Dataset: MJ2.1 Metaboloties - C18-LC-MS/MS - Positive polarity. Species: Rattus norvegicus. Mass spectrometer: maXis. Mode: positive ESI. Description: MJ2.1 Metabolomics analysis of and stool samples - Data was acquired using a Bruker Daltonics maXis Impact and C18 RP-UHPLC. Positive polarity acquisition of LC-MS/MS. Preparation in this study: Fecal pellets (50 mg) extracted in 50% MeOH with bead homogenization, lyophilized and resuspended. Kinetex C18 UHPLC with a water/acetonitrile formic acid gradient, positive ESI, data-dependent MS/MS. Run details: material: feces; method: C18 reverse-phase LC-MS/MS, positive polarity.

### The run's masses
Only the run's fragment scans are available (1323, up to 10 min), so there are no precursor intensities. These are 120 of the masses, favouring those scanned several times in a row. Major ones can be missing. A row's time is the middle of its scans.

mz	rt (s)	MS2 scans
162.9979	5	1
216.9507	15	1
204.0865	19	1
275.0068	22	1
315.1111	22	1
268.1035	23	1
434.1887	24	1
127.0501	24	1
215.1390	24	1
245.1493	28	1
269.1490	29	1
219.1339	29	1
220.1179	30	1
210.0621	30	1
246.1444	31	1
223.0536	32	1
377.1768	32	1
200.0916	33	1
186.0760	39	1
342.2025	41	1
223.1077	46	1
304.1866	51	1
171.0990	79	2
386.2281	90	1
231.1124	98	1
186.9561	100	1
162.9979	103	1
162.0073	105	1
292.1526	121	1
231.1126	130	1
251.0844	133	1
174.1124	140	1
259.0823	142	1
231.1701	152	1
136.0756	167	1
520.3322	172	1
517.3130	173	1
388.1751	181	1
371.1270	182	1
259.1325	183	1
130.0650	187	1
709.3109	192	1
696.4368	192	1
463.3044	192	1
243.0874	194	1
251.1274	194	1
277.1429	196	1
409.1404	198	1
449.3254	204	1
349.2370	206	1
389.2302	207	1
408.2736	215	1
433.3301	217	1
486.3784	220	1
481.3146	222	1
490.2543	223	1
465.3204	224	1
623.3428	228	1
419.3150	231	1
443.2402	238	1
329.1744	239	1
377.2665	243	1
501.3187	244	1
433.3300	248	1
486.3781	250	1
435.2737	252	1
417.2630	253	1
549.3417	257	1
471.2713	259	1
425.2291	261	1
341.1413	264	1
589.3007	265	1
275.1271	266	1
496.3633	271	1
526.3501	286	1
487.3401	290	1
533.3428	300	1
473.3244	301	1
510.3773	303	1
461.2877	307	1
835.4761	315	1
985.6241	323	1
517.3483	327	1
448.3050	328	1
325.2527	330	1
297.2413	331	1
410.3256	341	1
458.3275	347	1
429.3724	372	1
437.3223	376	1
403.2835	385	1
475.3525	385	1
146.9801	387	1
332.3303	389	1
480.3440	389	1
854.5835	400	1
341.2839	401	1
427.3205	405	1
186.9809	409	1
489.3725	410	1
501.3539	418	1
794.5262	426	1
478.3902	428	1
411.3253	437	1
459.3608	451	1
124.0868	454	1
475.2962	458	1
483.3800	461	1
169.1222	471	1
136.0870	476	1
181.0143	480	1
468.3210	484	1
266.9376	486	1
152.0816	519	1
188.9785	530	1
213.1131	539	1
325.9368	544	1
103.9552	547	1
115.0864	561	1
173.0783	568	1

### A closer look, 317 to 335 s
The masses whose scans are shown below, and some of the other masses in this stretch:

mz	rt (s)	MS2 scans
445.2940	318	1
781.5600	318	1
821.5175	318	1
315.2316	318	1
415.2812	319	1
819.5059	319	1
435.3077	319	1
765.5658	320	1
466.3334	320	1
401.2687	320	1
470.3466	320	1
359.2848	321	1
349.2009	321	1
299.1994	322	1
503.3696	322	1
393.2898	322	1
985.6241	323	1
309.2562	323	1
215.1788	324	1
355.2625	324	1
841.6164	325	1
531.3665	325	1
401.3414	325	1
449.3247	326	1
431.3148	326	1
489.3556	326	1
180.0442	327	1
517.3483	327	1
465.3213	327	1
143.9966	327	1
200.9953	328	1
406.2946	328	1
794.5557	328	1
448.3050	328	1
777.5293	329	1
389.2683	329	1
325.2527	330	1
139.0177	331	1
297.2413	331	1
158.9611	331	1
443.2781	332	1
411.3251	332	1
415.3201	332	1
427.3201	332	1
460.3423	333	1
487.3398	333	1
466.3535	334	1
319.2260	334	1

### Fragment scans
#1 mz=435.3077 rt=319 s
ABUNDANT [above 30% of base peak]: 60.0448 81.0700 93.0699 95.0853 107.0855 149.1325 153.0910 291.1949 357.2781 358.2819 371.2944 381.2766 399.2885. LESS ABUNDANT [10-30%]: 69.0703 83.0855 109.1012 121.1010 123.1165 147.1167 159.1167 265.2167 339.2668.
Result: Precursor loses 3 H2O to 381.2766. Fragments with one fitting formula: 159.1167 C12H15+, 149.1325 C11H17+, 147.1167 C11H15+, 123.1165 C9H15+, 121.1010 C9H13+, 109.1012 C8H13+, 107.0855 C8H11+, 95.0853 C7H11+, 93.0699 C7H9+, 83.0855 C6H11+, 81.0700 C6H9+, 69.0703 C5H9+, 60.0448 C2H6NO+. Formula: undetermined. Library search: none.

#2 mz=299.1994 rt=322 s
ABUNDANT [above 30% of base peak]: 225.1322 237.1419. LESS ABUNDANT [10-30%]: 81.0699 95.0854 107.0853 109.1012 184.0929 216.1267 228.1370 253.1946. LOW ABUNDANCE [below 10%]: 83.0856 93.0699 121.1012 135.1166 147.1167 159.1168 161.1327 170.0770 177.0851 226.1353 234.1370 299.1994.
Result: Tentative composition C20H27O2+. A better scan would help confirm this. Some main peaks are unassigned, so the spectrum may be mixed.

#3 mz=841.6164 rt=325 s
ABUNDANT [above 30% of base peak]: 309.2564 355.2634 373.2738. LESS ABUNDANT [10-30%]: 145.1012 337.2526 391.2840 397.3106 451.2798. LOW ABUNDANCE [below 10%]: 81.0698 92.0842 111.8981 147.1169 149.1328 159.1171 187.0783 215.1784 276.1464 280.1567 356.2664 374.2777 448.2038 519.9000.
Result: Fragments with one fitting formula: 159.1171 C12H15+, 149.1328 C11H17+, 147.1169 C11H15+, 145.1012 C11H13+, 81.0698 C6H9+. Formula: undetermined. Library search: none.

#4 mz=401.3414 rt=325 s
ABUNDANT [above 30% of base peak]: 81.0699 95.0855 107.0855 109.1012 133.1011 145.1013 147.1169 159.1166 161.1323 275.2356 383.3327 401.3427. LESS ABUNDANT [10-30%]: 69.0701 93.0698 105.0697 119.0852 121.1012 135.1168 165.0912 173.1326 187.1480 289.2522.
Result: Composition C27H45O2+; not identified further. Estimated probability 1.00.
Peak assignments:
- m/z 401.3427 C27H45O2+ precursor
- m/z 289.2522 C20H33O+ (loss of C7H12O)
- m/z 275.2356 C19H31O+ (loss of C8H14O)
- m/z 187.1480 C14H19+
- m/z 173.1326 C13H17+
- m/z 165.0912 C10H13O2+
- m/z 161.1323 C12H17+
- m/z 159.1166 C12H15+
- m/z 147.1169 C11H15+
- m/z 145.1013 C11H13+
- m/z 135.1168 C10H15+
- m/z 133.1011 C10H13+
- m/z 121.1012 C9H13+
- m/z 119.0852 C9H11+
- m/z 109.1012 C8H13+
- m/z 107.0855 C8H11+
- m/z 105.0697 C8H9+
- m/z 95.0855 C7H11+
- m/z 93.0698 C7H9+
- m/z 81.0699 C6H9+
- m/z 69.0701 C5H9+

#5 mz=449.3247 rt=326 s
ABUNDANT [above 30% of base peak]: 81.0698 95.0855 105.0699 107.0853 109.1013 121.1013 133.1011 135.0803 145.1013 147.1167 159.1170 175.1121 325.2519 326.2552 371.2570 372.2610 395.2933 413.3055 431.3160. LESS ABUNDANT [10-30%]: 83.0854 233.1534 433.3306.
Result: Tentative composition C27H45O5+. Estimated probability 0.78.
Peak assignments:
- m/z 431.3160 C27H43O4+ (loss of H2O)
- m/z 413.3055 C27H41O3+ (loss of 2 H2O)
- m/z 395.2933 C27H39O2+ (loss of 3 H2O)
- m/z 371.2570 C24H35O3+
- m/z 233.1534 C15H21O2+
- m/z 175.1121 C12H15O+
- m/z 159.1170 C12H15+
- m/z 147.1167 C11H15+
- m/z 145.1013 C11H13+
- m/z 135.0803 C9H11O+
- m/z 133.1011 C10H13+
- m/z 121.1013 C9H13+
- m/z 109.1013 C8H13+
- m/z 107.0853 C8H11+
- m/z 105.0699 C8H9+
- m/z 95.0855 C7H11+
- m/z 83.0854 C6H11+
- m/z 81.0698 C6H9+

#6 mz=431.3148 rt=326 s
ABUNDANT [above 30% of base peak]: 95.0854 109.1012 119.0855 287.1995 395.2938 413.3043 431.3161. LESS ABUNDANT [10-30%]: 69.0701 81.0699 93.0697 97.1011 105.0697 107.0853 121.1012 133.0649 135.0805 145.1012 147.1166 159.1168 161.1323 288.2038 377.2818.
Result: Composition C27H43O4+; not identified further. Estimated probability 1.00. Likely class: Steroids and steroid derivatives.
Peak assignments:
- m/z 431.3161 C27H43O4+ precursor
- m/z 413.3043 C27H41O3+ (loss of H2O)
- m/z 395.2938 C27H39O2+ (loss of 2 H2O)
- m/z 287.1995 C19H27O2+ (loss of C8H16O2)
- m/z 161.1323 C12H17+
- m/z 159.1168 C12H15+
- m/z 147.1166 C11H15+
- m/z 145.1012 C11H13+
- m/z 135.0805 C9H11O+
- m/z 133.0649 C9H9O+
- m/z 121.1012 C9H13+
- m/z 119.0855 C9H11+
- m/z 109.1012 C8H13+
- m/z 107.0853 C8H11+
- m/z 105.0697 C8H9+
- m/z 97.1011 C7H13+
- m/z 95.0854 C7H11+
- m/z 93.0697 C7H9+
- m/z 81.0699 C6H9+
- m/z 69.0701 C5H9+

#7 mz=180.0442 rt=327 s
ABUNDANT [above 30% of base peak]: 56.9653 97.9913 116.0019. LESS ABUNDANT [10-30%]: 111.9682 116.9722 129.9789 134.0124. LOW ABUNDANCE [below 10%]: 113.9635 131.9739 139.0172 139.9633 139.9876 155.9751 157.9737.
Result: Reads as calcium adduct ion (CaC6H10N3O+). Estimated probability 0.52.

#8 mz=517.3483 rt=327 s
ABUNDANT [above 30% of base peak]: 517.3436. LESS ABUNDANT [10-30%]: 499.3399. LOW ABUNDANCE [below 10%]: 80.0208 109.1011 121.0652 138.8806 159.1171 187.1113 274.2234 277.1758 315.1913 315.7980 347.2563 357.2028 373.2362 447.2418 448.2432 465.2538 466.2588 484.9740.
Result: Fragments with one fitting formula: 159.1171 C12H15+, 121.0652 C8H9O+, 109.1011 C8H13+. Formula: undetermined. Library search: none.

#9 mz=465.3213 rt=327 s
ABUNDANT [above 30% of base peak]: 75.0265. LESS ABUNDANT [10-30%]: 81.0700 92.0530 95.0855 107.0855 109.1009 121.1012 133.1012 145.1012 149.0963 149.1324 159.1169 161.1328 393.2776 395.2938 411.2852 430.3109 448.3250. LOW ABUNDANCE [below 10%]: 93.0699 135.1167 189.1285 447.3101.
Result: Tentative composition C27H45O6+. This spectrum alone may not be enough to confirm it.

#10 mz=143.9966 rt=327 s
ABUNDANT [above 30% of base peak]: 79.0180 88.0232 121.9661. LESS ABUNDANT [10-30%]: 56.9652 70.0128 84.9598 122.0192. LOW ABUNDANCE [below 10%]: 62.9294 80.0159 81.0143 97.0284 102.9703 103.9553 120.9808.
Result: Fragments with one fitting formula: 97.0284 C5H5O2+, 79.0180 C5H3O+. Formula: undetermined. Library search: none.

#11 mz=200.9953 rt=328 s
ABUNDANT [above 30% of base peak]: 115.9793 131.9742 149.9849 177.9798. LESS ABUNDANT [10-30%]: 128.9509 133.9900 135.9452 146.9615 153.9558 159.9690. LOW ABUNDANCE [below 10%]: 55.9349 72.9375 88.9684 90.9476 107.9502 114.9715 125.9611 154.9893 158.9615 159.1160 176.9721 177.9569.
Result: Likely inorganic or metal-containing ion. Estimated probability 0.80.

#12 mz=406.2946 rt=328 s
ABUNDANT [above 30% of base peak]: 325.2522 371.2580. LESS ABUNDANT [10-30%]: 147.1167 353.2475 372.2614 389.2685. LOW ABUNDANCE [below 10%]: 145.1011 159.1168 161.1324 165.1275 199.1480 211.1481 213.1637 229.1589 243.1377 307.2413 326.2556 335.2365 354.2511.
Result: Composition C24H40NO4+; not identified further. Estimated probability 1.00. Likely class: Steroids and steroid derivatives.
Peak assignments:
- m/z 389.2685 C24H37O4+ (loss of NH3)
- m/z 371.2580 C24H35O3+ (loss of H2O + NH3)
- m/z 353.2475 C24H33O2+ (loss of 2 H2O + NH3)
- m/z 335.2365 C24H31O+
- m/z 325.2522 C23H33O+
- m/z 307.2413 C23H31+
- m/z 165.1275 C11H17O+
- m/z 147.1167 C11H15+
- m/z 145.1011 C11H13+

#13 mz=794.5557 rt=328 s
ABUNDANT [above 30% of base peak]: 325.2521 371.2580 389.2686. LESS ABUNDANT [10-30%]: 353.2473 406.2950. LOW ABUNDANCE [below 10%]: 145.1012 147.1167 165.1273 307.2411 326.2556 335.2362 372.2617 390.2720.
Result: C48H76NO8+; most likely C24H36O4 as [2M+NH4]+. No structure assigned. Estimated probability 0.82. Likely class: Steroids and steroid derivatives. Another ion of the same compound would help confirm this.
Peak assignments:
- m/z 406.2950 C24H40NO4+
- m/z 389.2686 C24H37O4+
- m/z 371.2580 C24H35O3+
- m/z 353.2473 C24H33O2+
- m/z 335.2362 C24H31O+
- m/z 325.2521 C23H33O+
- m/z 147.1167 C11H15+

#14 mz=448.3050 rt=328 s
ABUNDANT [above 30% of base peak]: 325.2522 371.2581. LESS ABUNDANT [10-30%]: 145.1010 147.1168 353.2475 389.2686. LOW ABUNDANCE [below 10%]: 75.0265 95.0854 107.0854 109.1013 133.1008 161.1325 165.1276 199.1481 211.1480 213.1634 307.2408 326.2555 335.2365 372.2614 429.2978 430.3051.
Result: Level 3: related to the [M+NH4]+ ion of 6-acetyloxy-7-ethenyl-1,4a,7-trimethyl-3,4,4b,5,6,8,10,10a-octahydro-2H-phenanthrene-1-carboxylic acid, C=CC1(C)CC2=CCC3C(C)(C(=O)O)CCCC3(C)C2CC1OC(C)=O, with +C4H6O (+70.0419 Da). Formula C26H38O5, [M+NH4]+. The link is tentative.
Peak assignments:
- m/z 371.2581 C24H35O3+ (loss of C2H7NO2)
- m/z 353.2475 C24H33O2+
- m/z 325.2522 C23H33O+ (loss of C3H9NO4)
- m/z 213.1634 C16H21+
- m/z 199.1481 C15H19+
- m/z 165.1276 C11H17O+
- m/z 161.1325 C12H17+
- m/z 147.1168 C11H15+
- m/z 145.1010 C11H13+
- m/z 133.1008 C10H13+
- m/z 109.1013 C8H13+
- m/z 107.0854 C8H11+
- m/z 95.0854 C7H11+

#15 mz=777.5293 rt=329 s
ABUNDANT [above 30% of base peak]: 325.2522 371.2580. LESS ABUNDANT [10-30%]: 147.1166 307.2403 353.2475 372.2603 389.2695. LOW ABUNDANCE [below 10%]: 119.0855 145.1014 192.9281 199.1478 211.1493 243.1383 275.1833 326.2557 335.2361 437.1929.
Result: Elutes with scan 13, and the two masses fit one molecule, C24H36O4, as [2M+NH4]+ there and [2M+H]+ here. So this ion is probably C48H73O8+.
Peak assignments:
- m/z 389.2695 C24H37O4+
- m/z 371.2580 C24H35O3+
- m/z 353.2475 C24H33O2+
- m/z 335.2361 C24H31O+
- m/z 325.2522 C23H33O+
- m/z 147.1166 C11H15+
- m/z 145.1014 C11H13+

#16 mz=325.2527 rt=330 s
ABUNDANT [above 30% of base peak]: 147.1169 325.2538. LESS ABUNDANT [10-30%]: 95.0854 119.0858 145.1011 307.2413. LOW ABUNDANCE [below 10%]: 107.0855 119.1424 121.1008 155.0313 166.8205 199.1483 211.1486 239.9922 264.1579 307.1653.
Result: Composition C23H33O+; not identified further. Estimated probability 0.94.
Peak assignments:
- m/z 325.2538 C23H33O+ precursor
- m/z 307.2413 C23H31+ (loss of H2O)
- m/z 211.1486 C16H19+ (loss of C7H14O)
- m/z 199.1483 C15H19+ (loss of C8H14O)
- m/z 147.1169 C11H15+ (loss of C12H18O)
- m/z 145.1011 C11H13+ (loss of C12H20O)
- m/z 121.1008 C9H13+
- m/z 119.0858 C9H11+
- m/z 107.0855 C8H11+
- m/z 95.0854 C7H11+

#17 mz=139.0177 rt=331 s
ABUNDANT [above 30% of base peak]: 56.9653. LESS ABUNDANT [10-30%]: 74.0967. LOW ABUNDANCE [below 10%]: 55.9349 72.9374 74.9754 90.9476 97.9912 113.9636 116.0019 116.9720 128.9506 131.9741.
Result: Likely inorganic or metal-containing ion. Estimated probability 0.80.

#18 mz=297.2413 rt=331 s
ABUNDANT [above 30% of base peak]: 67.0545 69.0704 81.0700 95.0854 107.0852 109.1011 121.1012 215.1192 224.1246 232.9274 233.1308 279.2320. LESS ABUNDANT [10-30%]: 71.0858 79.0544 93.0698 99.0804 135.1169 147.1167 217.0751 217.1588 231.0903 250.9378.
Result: Tentative composition C18H33O3+. Estimated probability 0.74.
Peak assignments:
- m/z 279.2320 C18H31O2+ (loss of H2O)
- m/z 217.1588 C15H21O+
- m/z 147.1167 C11H15+
- m/z 135.1169 C10H15+ (loss of C8H18O3)
- m/z 121.1012 C9H13+ (loss of C9H20O3)
- m/z 109.1011 C8H13+ (loss of C10H20O3)
- m/z 107.0852 C8H11+ (loss of C10H22O3)
- m/z 99.0804 C6H11O+ (loss of C12H22O2)
- m/z 95.0854 C7H11+
- m/z 93.0698 C7H9+
- m/z 81.0700 C6H9+
- m/z 79.0544 C6H7+
- m/z 71.0858 C5H11+
- m/z 69.0704 C5H9+
- m/z 67.0545 C5H7+

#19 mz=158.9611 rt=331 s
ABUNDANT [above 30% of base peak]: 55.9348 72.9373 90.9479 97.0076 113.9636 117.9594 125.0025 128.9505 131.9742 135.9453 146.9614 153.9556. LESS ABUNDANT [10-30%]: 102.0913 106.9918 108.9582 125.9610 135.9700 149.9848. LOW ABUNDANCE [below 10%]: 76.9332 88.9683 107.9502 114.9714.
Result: Likely inorganic or metal-containing ion. Estimated probability 0.80.

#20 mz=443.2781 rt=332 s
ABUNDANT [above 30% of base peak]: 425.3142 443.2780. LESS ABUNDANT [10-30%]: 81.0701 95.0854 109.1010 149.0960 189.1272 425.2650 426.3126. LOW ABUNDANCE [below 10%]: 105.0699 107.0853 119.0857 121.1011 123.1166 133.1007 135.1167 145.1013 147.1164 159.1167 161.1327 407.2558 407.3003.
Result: Composition C27H39O5+; not identified further.

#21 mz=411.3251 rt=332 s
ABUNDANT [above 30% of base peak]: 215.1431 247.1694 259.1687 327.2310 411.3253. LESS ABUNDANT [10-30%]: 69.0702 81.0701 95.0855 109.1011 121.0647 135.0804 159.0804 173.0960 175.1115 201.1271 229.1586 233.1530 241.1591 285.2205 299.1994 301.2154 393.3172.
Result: Composition C28H43O2+; not identified further. Estimated probability 0.99.
Peak assignments:
- m/z 411.3253 C28H43O2+ precursor
- m/z 327.2310 C22H31O2+ (loss of C6H12)
- m/z 301.2154 C20H29O2+ (loss of C8H14)
- m/z 299.1994 C20H27O2+ (loss of C8H16)
- m/z 285.2205 C20H29O+ (loss of C8H14O)
- m/z 259.1687 C17H23O2+ (loss of C11H20)
- m/z 247.1694 C16H23O2+ (loss of C12H20)
- m/z 241.1591 C17H21O+ (loss of C11H22O)
- m/z 233.1530 C15H21O2+ (loss of C13H22)
- m/z 229.1586 C16H21O+ (loss of C12H22O)
- m/z 215.1431 C15H19O+ (loss of C13H24O)
- m/z 201.1271 C14H17O+
- m/z 175.1115 C12H15O+
- m/z 173.0960 C12H13O+
- m/z 159.0804 C11H11O+
- m/z 135.0804 C9H11O+
- m/z 121.0647 C8H9O+
- m/z 109.1011 C8H13+
- m/z 95.0855 C7H11+
- m/z 81.0701 C6H9+
- m/z 69.0702 C5H9+

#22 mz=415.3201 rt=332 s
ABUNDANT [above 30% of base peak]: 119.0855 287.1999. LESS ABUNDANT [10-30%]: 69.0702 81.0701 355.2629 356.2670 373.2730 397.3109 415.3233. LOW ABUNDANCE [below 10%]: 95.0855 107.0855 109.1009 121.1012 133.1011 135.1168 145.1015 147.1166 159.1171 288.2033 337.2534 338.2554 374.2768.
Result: Composition C27H43O3+; not identified further. Estimated probability 1.00. Likely class: Steroids and steroid derivatives.
Peak assignments:
- m/z 415.3233 C27H43O3+ precursor
- m/z 397.3109 C27H41O2+ (loss of H2O)
- m/z 373.2730 C24H37O3+ (loss of C3H6)
- m/z 355.2629 C24H35O2+ (loss of C3H8O)
- m/z 337.2534 C24H33O+
- m/z 287.1999 C19H27O2+ (loss of C8H16O)
- m/z 159.1171 C12H15+
- m/z 147.1166 C11H15+
- m/z 145.1015 C11H13+
- m/z 135.1168 C10H15+
- m/z 133.1011 C10H13+
- m/z 121.1012 C9H13+
- m/z 119.0855 C9H11+
- m/z 109.1009 C8H13+
- m/z 107.0855 C8H11+
- m/z 95.0855 C7H11+
- m/z 81.0701 C6H9+
- m/z 69.0702 C5H9+

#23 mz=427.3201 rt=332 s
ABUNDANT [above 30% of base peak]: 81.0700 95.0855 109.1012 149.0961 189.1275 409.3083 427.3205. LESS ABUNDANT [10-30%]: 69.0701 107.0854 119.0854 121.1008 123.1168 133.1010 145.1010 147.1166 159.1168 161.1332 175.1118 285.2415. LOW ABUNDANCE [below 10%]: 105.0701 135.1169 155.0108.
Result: Composition C28H43O3+; not identified further. Estimated probability 1.00.
Peak assignments:
- m/z 427.3205 C28H43O3+ precursor
- m/z 409.3083 C28H41O2+ (loss of H2O)
- m/z 285.2415 C17H33O3+ (loss of C11H10)
- m/z 189.1275 C13H17O+
- m/z 175.1118 C12H15O+
- m/z 161.1332 C12H17+
- m/z 159.1168 C12H15+
- m/z 149.0961 C10H13O+
- m/z 147.1166 C11H15+
- m/z 145.1010 C11H13+
- m/z 135.1169 C10H15+
- m/z 133.1010 C10H13+
- m/z 123.1168 C9H15+
- m/z 121.1008 C9H13+
- m/z 119.0854 C9H11+
- m/z 109.1012 C8H13+
- m/z 107.0854 C8H11+
- m/z 105.0701 C8H9+
- m/z 95.0855 C7H11+
- m/z 81.0700 C6H9+
- m/z 69.0701 C5H9+

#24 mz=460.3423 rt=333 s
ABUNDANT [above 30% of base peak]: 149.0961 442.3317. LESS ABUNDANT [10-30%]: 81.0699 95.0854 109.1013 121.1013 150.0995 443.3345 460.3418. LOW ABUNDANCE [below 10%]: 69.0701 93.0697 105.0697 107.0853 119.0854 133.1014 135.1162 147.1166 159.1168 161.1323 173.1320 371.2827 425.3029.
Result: Composition C28H46NO4+; not identified further. Estimated probability 0.99.
Peak assignments:
- m/z 460.3418 C28H46NO4+ precursor
- m/z 442.3317 C28H44NO3+ (loss of H2O)
- m/z 173.1320 C13H17+
- m/z 161.1323 C12H17+
- m/z 159.1168 C12H15+
- m/z 149.0961 C10H13O+
- m/z 147.1166 C11H15+
- m/z 135.1162 C10H15+
- m/z 133.1014 C10H13+
- m/z 121.1013 C9H13+
- m/z 119.0854 C9H11+
- m/z 109.1013 C8H13+
- m/z 107.0853 C8H11+
- m/z 105.0697 C8H9+
- m/z 95.0854 C7H11+
- m/z 93.0697 C7H9+
- m/z 81.0699 C6H9+
- m/z 69.0701 C5H9+

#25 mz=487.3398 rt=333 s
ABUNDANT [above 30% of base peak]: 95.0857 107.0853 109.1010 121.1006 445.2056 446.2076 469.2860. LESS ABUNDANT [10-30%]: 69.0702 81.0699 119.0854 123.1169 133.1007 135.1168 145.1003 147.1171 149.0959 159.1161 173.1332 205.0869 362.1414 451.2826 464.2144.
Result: Fragments with one fitting formula: 173.1332 C13H17+, 159.1161 C12H15+, 149.0959 C10H13O+, 147.1171 C11H15+, 135.1168 C10H15+, 133.1007 C10H13+, 123.1169 C9H15+, 121.1006 C9H13+, 119.0854 C9H11+, 109.1010 C8H13+, 107.0853 C8H11+, 95.0857 C7H11+, 81.0699 C6H9+, 69.0702 C5H9+. Formula: undetermined. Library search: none.

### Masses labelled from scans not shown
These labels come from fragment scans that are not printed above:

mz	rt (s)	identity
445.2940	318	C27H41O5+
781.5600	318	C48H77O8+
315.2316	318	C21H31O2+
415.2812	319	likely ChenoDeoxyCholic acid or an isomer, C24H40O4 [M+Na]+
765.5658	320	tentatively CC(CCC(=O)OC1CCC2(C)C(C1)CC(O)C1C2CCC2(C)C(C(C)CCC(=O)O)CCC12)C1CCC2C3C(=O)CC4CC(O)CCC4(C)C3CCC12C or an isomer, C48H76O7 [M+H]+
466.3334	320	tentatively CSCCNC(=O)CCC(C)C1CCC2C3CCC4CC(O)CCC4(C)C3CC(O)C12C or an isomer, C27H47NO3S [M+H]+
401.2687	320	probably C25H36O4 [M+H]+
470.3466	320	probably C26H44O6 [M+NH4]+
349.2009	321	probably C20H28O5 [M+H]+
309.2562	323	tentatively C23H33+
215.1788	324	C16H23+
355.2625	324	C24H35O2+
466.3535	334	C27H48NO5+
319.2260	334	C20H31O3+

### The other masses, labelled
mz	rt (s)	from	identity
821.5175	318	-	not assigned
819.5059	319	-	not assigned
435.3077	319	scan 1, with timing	probably [M+H-H2O]+ of the molecule that gives 470.3466 (C26H44O6)
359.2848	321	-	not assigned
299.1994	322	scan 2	tentatively C20H27O2+ (the spectrum may be mixed)
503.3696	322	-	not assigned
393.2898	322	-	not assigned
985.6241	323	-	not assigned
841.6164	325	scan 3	not assigned
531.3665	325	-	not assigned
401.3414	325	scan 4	C27H45O2+
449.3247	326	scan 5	tentatively C27H45O5+
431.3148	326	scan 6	C27H43O4+
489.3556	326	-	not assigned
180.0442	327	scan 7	probably a calcium adduct ion
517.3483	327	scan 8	not assigned
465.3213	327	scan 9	tentatively C27H45O6+
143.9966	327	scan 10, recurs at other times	not assigned (perhaps background, or a peak's tail)
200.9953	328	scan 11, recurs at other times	probably an inorganic or metal-containing ion (perhaps background, or a peak's tail)
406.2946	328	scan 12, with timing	probably [M+NH4]+ of the molecule that gives 794.5557 (C24H36O4)
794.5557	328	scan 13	probably C24H36O4 [2M+NH4]+
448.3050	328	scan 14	probably C26H38O5 [M+NH4]+
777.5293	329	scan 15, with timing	probably [2M+H]+ of the molecule that gives 794.5557 (C24H36O4)
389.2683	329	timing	probably [M+H]+ of the molecule that gives 794.5557 (C24H36O4)
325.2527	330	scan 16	C23H33O+
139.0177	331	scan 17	probably an inorganic or metal-containing ion
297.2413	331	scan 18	tentatively C18H33O3+
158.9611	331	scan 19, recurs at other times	probably an inorganic or metal-containing ion (perhaps background, or a peak's tail)
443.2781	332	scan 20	probably C27H39O5+
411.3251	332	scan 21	C28H43O2+
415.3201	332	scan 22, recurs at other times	C27H43O3+ (perhaps background, or a peak's tail)
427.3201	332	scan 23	C28H43O3+
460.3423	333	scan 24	C28H46NO4+
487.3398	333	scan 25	not assigned

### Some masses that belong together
- At 320 s, 2 masses probably come from one molecule, C26H44O6: 470.3466 [M+NH4]+ and 435.3077 [M+H-H2O]+.
- At 328 s, 4 masses probably come from one molecule, C24H36O4: 794.5557 [2M+NH4]+, 389.2683 [M+H]+, 406.2946 [M+NH4]+ and 777.5293 [2M+H]+.